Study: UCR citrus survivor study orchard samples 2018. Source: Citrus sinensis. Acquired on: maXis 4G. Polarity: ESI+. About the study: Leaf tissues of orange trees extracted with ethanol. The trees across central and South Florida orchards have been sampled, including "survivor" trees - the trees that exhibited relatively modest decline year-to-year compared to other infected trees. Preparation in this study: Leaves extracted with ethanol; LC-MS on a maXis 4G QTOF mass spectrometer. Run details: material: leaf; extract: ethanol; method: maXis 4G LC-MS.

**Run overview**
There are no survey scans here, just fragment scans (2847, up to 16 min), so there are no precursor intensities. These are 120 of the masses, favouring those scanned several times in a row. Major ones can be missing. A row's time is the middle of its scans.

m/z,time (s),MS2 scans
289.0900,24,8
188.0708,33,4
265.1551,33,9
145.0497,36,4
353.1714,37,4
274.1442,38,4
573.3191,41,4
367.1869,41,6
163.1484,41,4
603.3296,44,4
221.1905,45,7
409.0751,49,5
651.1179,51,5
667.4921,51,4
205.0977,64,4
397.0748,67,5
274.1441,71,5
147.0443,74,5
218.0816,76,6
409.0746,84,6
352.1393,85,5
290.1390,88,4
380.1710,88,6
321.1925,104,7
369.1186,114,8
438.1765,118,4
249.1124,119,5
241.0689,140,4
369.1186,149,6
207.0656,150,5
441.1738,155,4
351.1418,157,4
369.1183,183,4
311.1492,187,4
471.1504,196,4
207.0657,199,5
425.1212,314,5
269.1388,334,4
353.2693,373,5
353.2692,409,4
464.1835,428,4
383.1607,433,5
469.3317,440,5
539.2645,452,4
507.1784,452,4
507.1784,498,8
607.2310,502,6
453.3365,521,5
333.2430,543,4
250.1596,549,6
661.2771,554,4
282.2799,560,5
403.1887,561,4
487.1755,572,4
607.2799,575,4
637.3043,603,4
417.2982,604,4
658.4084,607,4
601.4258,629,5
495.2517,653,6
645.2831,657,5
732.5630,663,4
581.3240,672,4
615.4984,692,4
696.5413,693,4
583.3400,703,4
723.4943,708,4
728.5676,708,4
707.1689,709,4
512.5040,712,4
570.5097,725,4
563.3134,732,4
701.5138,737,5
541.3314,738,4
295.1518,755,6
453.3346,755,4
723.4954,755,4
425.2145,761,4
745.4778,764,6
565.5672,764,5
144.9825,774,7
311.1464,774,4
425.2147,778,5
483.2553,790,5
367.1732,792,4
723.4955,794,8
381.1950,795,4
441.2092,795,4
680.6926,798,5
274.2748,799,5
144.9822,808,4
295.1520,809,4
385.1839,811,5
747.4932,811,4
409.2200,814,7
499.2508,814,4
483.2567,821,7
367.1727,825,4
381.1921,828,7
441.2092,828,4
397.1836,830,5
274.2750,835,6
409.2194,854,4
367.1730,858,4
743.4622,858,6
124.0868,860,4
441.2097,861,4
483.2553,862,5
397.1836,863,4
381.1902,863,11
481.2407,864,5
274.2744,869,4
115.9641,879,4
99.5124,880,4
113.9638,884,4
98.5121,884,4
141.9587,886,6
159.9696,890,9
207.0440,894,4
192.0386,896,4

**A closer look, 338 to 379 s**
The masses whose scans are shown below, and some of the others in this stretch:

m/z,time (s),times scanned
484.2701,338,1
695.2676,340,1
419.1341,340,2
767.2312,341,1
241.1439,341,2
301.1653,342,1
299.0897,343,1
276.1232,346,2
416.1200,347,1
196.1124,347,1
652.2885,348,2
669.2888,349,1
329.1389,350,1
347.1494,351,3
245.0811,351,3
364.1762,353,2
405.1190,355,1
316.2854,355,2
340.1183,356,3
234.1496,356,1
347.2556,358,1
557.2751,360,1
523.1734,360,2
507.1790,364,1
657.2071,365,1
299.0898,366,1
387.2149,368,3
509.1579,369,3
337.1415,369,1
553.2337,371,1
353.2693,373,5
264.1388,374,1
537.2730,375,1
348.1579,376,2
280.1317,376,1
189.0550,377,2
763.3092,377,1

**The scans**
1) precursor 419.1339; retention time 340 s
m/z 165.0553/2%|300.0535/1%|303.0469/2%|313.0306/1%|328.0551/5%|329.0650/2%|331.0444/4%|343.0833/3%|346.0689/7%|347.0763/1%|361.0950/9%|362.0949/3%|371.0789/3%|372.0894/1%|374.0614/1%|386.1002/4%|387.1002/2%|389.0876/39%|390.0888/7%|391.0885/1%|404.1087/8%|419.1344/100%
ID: Ion C21H23O9+, likely [M+H]+ of C21H22O9; structure open. (p = 0.75). Class: Flavonoids. A better scan would help confirm this.
Peaks: 165.0553 C9H9O3+ | 329.0650 C17H13O7+ loss of C4H10O2 | 331.0444 C16H11O8+ loss of C5H12O | 346.0689 C17H14O8+• | 389.0876 C19H17O9+ loss of C2H6 | 419.1344 C21H23O9+ (precursor)

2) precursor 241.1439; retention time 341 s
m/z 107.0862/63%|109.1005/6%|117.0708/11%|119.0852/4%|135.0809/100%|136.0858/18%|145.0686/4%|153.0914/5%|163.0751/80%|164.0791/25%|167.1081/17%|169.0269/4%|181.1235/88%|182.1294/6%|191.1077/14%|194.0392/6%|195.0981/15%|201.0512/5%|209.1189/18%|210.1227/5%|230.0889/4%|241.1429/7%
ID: Best ion formula, uncertain: C13H21O4+. A better scan would help confirm this. (p = 0.87).
Peaks: 107.0862 C8H11+ loss of C5H10O4 | 109.1005 C8H13+ loss of C5H8O4 | 117.0708 C9H9+ | 119.0852 C9H11+ loss of C4H10O4 | 135.0809 C9H11O+ loss of C4H10O3 | 153.0914 C9H13O2+ loss of C4H8O2 | 163.0751 C10H11O2+ | 191.1077 C12H15O2+ | 241.1429 C13H21O4+ (precursor)

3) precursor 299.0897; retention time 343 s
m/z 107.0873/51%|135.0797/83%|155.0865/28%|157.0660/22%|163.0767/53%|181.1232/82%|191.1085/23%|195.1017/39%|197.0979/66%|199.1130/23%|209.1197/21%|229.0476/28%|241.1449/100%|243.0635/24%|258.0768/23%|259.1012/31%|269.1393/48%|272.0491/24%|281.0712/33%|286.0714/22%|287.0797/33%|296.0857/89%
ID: Best ion formula, uncertain: C15H16NaO5+. A better scan would help confirm this. Much of the strong signal is not assigned to this ion.

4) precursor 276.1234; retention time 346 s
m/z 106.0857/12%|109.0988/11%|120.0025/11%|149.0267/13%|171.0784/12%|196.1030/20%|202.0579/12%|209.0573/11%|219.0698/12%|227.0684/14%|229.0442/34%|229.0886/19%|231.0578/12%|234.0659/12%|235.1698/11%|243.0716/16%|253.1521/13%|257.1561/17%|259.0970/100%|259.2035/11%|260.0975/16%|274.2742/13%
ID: Best ion formula, uncertain: C15H18NO4+. Much of the strong signal is not assigned to this ion.

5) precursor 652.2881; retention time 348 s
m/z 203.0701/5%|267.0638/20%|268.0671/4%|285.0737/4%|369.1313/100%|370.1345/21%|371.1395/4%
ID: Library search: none. Tentative formulas, best first: C30H48NNaO11P+, score 0.10.

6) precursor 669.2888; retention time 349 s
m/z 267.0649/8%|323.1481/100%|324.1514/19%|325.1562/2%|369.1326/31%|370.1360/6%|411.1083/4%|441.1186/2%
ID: Best ion formula, uncertain: C34H46NaO12+. (p = 0.54).
Peaks: 267.0649 C16H11O4+ | 323.1481 C17H23O6+ | 369.1326 C21H21O6+

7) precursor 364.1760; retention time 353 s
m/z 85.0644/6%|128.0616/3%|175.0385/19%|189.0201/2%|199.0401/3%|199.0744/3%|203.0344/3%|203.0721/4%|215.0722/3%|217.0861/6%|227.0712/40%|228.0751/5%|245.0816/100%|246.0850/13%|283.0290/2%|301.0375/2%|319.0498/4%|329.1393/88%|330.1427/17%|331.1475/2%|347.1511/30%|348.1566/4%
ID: Tentatively CC(C)CC(=O)OC1C(O)c2c(ccc3ccc(=O)oc23)OC1(C)C or a related isomer (C19H22O6, [M+NH4]+). (p = 0.51). Class: Coumarins and derivatives.
Structure candidates for C19H22O6 [M+NH4]+, most likely first: CC(C)CC(=O)OC1C(O)c2c(ccc3ccc(=O)oc23)OC1(C)C 0.34 | CC(C)CC(=O)OC1c2c(ccc3ccc(=O)oc23)OC(C)(C)C1O 0.08 | CCC(C)C(=O)OC1C(O)c2c(ccc3ccc(=O)oc23)OC1(C)C 0.06 | CCC(C)C(=O)OC1c2c(ccc3ccc(=O)oc23)OC(C)(C)C1O 0.03 | something else 0.49
Peaks: 85.0644 C5H9O+ | 175.0385 C10H7O3+ loss of C9H19NO3 | 217.0861 C13H13O3+ loss of C6H13NO3 | 245.0816 C14H13O4+ loss of C5H13NO2 | 329.1393 C19H21O5+ loss of H2O + NH3

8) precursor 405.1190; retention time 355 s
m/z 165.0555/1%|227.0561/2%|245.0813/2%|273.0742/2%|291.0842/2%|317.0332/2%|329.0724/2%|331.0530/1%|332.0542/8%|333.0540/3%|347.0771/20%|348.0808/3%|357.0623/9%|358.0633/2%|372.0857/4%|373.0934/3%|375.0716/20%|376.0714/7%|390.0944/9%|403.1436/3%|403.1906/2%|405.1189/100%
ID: Ion C20H21O9+, likely [M+H]+ of C20H20O9; structure open. (p = 0.96). Class: Flavonoids.
Structure candidates for C20H20O9 [M+H]+, most likely first: COc1ccc(-c2oc3c(OC)c(OC)c(O)c(O)c3c(=O)c2OC)cc1OC 0.16 | 5,7-Dihydroxy-3,6,8,3',4'-pentamethoxyflavone, COc1ccc(-c2oc3c(OC)c(O)c(OC)c(O)c3c(=O)c2OC)cc1OC 0.11 | 3,5-dihydroxy-6,7,8,3',4'-pentamethoxyflavone, COc1ccc(-c2oc3c(OC)c(OC)c(OC)c(O)c3c(=O)c2O)cc1OC 0.04 | something else 0.69
Peaks: 165.0555 C9H9O3+ | 227.0561 C10H11O6+ loss of C10H10O3 | 245.0813 C14H13O4+ loss of C6H8O5 | 347.0771 C17H15O8+ loss of C3H6O | 373.0934 C19H17O8+ loss of CH4O | 375.0716 C18H15O9+ loss of C2H6 | 390.0944 C19H18O9+• | 405.1189 C20H21O9+ (precursor)

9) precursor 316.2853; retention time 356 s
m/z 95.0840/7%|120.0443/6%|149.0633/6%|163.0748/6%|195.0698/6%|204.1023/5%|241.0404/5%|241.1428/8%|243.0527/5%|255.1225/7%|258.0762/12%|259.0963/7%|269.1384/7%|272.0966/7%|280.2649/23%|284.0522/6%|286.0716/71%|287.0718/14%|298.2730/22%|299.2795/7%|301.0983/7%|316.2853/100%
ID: The ion is C18H38NO3+.

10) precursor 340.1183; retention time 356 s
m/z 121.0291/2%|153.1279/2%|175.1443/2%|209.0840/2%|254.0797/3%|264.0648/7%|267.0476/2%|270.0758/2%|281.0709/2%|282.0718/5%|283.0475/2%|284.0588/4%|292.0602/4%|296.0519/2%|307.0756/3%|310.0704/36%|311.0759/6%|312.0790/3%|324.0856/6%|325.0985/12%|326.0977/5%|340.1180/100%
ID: Ion C19H18NO5+, likely [M+H]+ of C19H17NO5; structure open. (p = 0.79).
Peaks: 121.0291 C7H5O2+ | 264.0648 C16H10NO3+ loss of C3H8O2 | 270.0758 C15H12NO4+ loss of C4H6O | 292.0602 C17H10NO4+ | 310.0704 C17H12NO5+ loss of C2H6 | 340.1180 C19H18NO5+ (precursor)

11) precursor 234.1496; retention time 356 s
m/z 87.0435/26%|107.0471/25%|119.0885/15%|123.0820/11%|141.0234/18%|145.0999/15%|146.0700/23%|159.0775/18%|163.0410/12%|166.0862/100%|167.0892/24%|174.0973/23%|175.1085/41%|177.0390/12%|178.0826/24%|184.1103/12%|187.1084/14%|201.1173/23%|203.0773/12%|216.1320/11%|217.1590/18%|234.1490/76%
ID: Best ion formula, uncertain: C14H20NO2+. Much of the strong signal is not assigned to this ion.

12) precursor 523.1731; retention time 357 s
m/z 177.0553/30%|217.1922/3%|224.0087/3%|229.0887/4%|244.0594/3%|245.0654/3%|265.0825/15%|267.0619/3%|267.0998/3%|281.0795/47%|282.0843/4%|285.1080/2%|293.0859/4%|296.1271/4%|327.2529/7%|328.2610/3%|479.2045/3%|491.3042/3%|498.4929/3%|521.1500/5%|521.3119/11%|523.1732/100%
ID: Ion C30H28NaO7+, likely [M+Na]+ of C30H28O7; structure open. A better scan would help confirm this. (p = 0.77).
Peaks: 177.0553 C10H9O3+ | 245.0654 C10H13O7+ | 267.0998 C15H16NaO3+ | 281.0795 C15H14NaO4+ | 523.1732 C30H28NaO7+ (precursor)

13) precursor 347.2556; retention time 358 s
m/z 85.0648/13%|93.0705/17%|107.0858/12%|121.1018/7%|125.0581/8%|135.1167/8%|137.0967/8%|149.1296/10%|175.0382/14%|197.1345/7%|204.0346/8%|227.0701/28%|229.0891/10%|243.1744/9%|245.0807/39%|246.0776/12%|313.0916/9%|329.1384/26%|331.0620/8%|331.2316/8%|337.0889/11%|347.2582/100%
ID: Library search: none. No confident formula. By mass alone: 137.0967 C9H13O+, 135.1167 C10H15+, 121.1018 C9H13+, 107.0858 C8H11+, 93.0705 C7H9+, 85.0648 C5H9O+.

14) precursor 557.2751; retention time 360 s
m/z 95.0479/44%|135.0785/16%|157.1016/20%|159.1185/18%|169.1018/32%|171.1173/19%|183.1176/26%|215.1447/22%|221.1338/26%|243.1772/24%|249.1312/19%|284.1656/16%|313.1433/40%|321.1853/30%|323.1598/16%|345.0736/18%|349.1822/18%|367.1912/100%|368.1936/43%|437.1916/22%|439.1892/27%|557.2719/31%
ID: Best ion formula, uncertain: C31H41O9+. A better scan would help confirm this.

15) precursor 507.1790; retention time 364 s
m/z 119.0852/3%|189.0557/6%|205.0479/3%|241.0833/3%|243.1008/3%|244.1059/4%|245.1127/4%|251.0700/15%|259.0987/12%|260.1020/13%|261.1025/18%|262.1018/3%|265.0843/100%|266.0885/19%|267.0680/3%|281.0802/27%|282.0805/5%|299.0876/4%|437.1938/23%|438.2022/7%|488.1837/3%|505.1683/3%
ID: Best ion formula, uncertain: C30H28NaO6+. (p = 0.53).
Peaks: 189.0557 C11H9O3+ | 251.0700 C16H11O3+ | 260.1020 C13H17NaO4+• | 265.0843 C15H14NaO3+ | 281.0802 C17H13O4+

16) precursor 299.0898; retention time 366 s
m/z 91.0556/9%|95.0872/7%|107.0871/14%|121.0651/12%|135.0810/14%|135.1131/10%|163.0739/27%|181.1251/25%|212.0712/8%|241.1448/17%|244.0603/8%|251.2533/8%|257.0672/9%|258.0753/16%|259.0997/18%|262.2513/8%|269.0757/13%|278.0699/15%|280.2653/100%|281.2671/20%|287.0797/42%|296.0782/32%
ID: Best ion formula, uncertain: C15H16NaO5+. A better scan would help confirm this. Much of the strong signal is not assigned to this ion.

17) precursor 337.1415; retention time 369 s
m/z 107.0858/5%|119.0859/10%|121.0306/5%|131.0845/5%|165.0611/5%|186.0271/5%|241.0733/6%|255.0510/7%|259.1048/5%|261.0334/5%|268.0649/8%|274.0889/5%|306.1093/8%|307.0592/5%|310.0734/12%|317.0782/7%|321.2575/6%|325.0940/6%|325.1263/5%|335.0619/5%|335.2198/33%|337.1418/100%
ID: Best ion formula, uncertain: C16H26KO5+.

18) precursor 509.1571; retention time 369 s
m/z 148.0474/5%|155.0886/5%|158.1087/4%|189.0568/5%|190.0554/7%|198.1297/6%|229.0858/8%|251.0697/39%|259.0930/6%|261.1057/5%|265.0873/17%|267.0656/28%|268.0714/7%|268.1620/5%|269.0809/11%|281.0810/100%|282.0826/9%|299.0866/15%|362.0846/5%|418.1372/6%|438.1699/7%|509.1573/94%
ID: Ion C29H26NaO7+, likely [M+Na]+ of C29H26O7; structure open. A better scan would help confirm this. (p = 0.86).
Peaks: 229.0858 C14H13O3+ | 251.0697 C16H11O3+ | 267.0656 C16H11O4+ | 269.0809 C16H13O4+ | 281.0810 C17H13O4+ | 509.1573 C29H26NaO7+ (precursor)

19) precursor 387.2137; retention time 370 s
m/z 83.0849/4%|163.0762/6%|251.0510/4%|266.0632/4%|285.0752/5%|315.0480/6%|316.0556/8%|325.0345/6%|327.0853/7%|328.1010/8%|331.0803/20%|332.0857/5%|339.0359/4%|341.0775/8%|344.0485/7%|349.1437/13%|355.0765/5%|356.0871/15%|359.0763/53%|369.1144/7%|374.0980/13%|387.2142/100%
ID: Best ion formula, uncertain: C21H32NaO5+. A better scan would help confirm this. Much of the strong signal is not assigned to this ion.

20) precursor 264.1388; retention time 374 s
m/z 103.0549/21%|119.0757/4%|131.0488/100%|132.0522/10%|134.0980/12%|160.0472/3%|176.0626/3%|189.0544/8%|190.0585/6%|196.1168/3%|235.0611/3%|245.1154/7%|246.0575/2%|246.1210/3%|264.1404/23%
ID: Best ion formula, uncertain: C18H18NO+. (p = 0.68).
Peaks: 103.0549 C8H7+ loss of C10H11NO | 131.0488 C9H7O+ loss of C9H11N | 264.1404 C18H18NO+ (precursor)

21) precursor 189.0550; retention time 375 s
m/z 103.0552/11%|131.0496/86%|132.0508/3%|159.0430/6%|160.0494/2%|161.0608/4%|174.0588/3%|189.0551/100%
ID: The ion is C11H9O3+. A better scan would help confirm this. (p = 0.93).
Structure candidates, most likely first: benzo[f][1,3]benzodioxol-5-ol, Oc1cccc2cc3c(cc12)OCO3 as [M+H]+ 0.04 | 3-(1,3-benzodioxol-5-yl)-2-methylprop-2-enoic acid, CC(=Cc1ccc2c(c1)OCO2)C(=O)O as [M+H-H2O]+ 0.04 | 4-(1,3-benzodioxol-5-yl)but-3-yn-2-one, CC(=O)C#Cc1ccc2c(c1)OCO2 as [M+H]+ 0.04 | something else 0.88
Peaks: 103.0552 C8H7+ loss of C3H2O3 | 131.0496 C9H7O+ loss of C2H2O2 | 189.0551 C11H9O3+ (precursor)

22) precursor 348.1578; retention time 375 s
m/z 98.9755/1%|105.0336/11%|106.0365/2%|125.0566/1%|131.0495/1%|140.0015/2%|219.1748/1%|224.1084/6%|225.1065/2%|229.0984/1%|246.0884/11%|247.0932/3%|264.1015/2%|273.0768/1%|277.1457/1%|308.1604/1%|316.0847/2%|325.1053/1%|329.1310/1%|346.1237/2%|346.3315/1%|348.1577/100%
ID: Ion C20H23NNaO3+, likely [M+Na]+ of C20H23NO3; structure open. (p = 0.86).
Structure candidates for C20H23NO3 [M+Na]+, most likely first: Enpiperate, CN1CCC(OC(=O)C(O)(c2ccccc2)c2ccccc2)CC1 0.11 | CN1CCC(COC(=O)C(O)(c2ccccc2)c2ccccc2)C1 0.06 | something else 0.83
Peaks: 105.0336 C7H5O+ | 125.0566 C5H10NaO2+ | 131.0495 C9H7O+ | 246.0884 C15H13NNaO+ loss of C5H10O2 | 264.1015 C17H14NO2+ | 348.1577 C20H23NNaO3+ (precursor)

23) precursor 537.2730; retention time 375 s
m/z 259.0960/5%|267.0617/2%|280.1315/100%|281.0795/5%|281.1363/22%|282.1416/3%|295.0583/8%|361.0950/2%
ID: Best ion formula, uncertain: C32H38N2NaO4+. Another ion of the same compound would help confirm this. (p = 0.75).
Peaks: 259.0960 C15H15O4+ | 280.1315 C16H19NNaO2+ | 281.0795 C15H14NaO4+

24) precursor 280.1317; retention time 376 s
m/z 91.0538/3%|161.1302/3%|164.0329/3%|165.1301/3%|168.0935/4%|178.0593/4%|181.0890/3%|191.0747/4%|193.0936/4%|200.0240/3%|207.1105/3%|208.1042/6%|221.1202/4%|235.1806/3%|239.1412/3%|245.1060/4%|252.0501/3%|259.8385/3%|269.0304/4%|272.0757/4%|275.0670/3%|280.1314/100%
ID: Best ion formula, uncertain: C16H19NNaO2+. A better scan would help confirm this.

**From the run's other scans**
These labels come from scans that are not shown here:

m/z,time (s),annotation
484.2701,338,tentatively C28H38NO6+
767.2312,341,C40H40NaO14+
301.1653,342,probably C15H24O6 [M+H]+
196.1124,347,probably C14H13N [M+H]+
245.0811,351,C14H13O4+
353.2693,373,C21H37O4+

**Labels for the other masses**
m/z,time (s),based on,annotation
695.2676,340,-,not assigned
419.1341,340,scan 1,probably C21H22O9 [M+H]+
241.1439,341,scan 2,tentatively C13H21O4+
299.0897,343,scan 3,tentatively C15H16NaO5+ (the spectrum may be mixed)
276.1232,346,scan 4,tentatively C15H18NO4+ (the spectrum may be mixed)
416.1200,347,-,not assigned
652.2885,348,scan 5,not assigned
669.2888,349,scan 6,tentatively C34H46NaO12+
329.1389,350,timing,probably [M+H-H2O]+ of the molecule that gives 364.1762 (C19H22O6)
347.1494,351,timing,probably [M+H]+ of the molecule that gives 364.1762 (C19H22O6)
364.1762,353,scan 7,"tentatively CC(C)CC(=O)OC1C(O)c2c(ccc3ccc(=O)oc23)OC1(C)C or an isomer, C19H22O6 [M+NH4]+"
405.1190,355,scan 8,probably C20H20O9 [M+H]+
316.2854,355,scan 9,probably C18H38NO3+
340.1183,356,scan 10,probably C19H17NO5 [M+H]+
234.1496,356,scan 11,tentatively C14H20NO2+ (the spectrum may be mixed)
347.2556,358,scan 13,not assigned
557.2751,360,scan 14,tentatively C31H41O9+
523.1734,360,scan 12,probably C30H28O7 [M+Na]+
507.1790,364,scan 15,tentatively C30H28NaO6+
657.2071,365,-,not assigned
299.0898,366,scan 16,tentatively C15H16NaO5+ (the spectrum may be mixed)
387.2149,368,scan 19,tentatively C21H32NaO5+ (the spectrum may be mixed)
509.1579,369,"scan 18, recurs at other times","probably C29H26O7 [M+Na]+ (perhaps background, or a peak's tail)"
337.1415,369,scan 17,tentatively C16H26KO5+
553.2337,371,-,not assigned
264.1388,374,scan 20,tentatively C18H18NO+
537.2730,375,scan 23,tentatively C32H38N2NaO4+
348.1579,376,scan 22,probably C20H23NO3 [M+Na]+
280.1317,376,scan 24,tentatively C16H19NNaO2+
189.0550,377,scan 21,probably C11H9O3+
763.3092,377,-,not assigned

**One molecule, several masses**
- At 353 s, 3 masses probably come from one molecule, tentatively CC(C)CC(=O)OC1C(O)c2c(ccc3ccc(=O)oc23)OC1(C)C or an isomer (C19H22O6): 364.1762 [M+NH4]+, 347.1494 [M+H]+ and 329.1389 [M+H-H2O]+.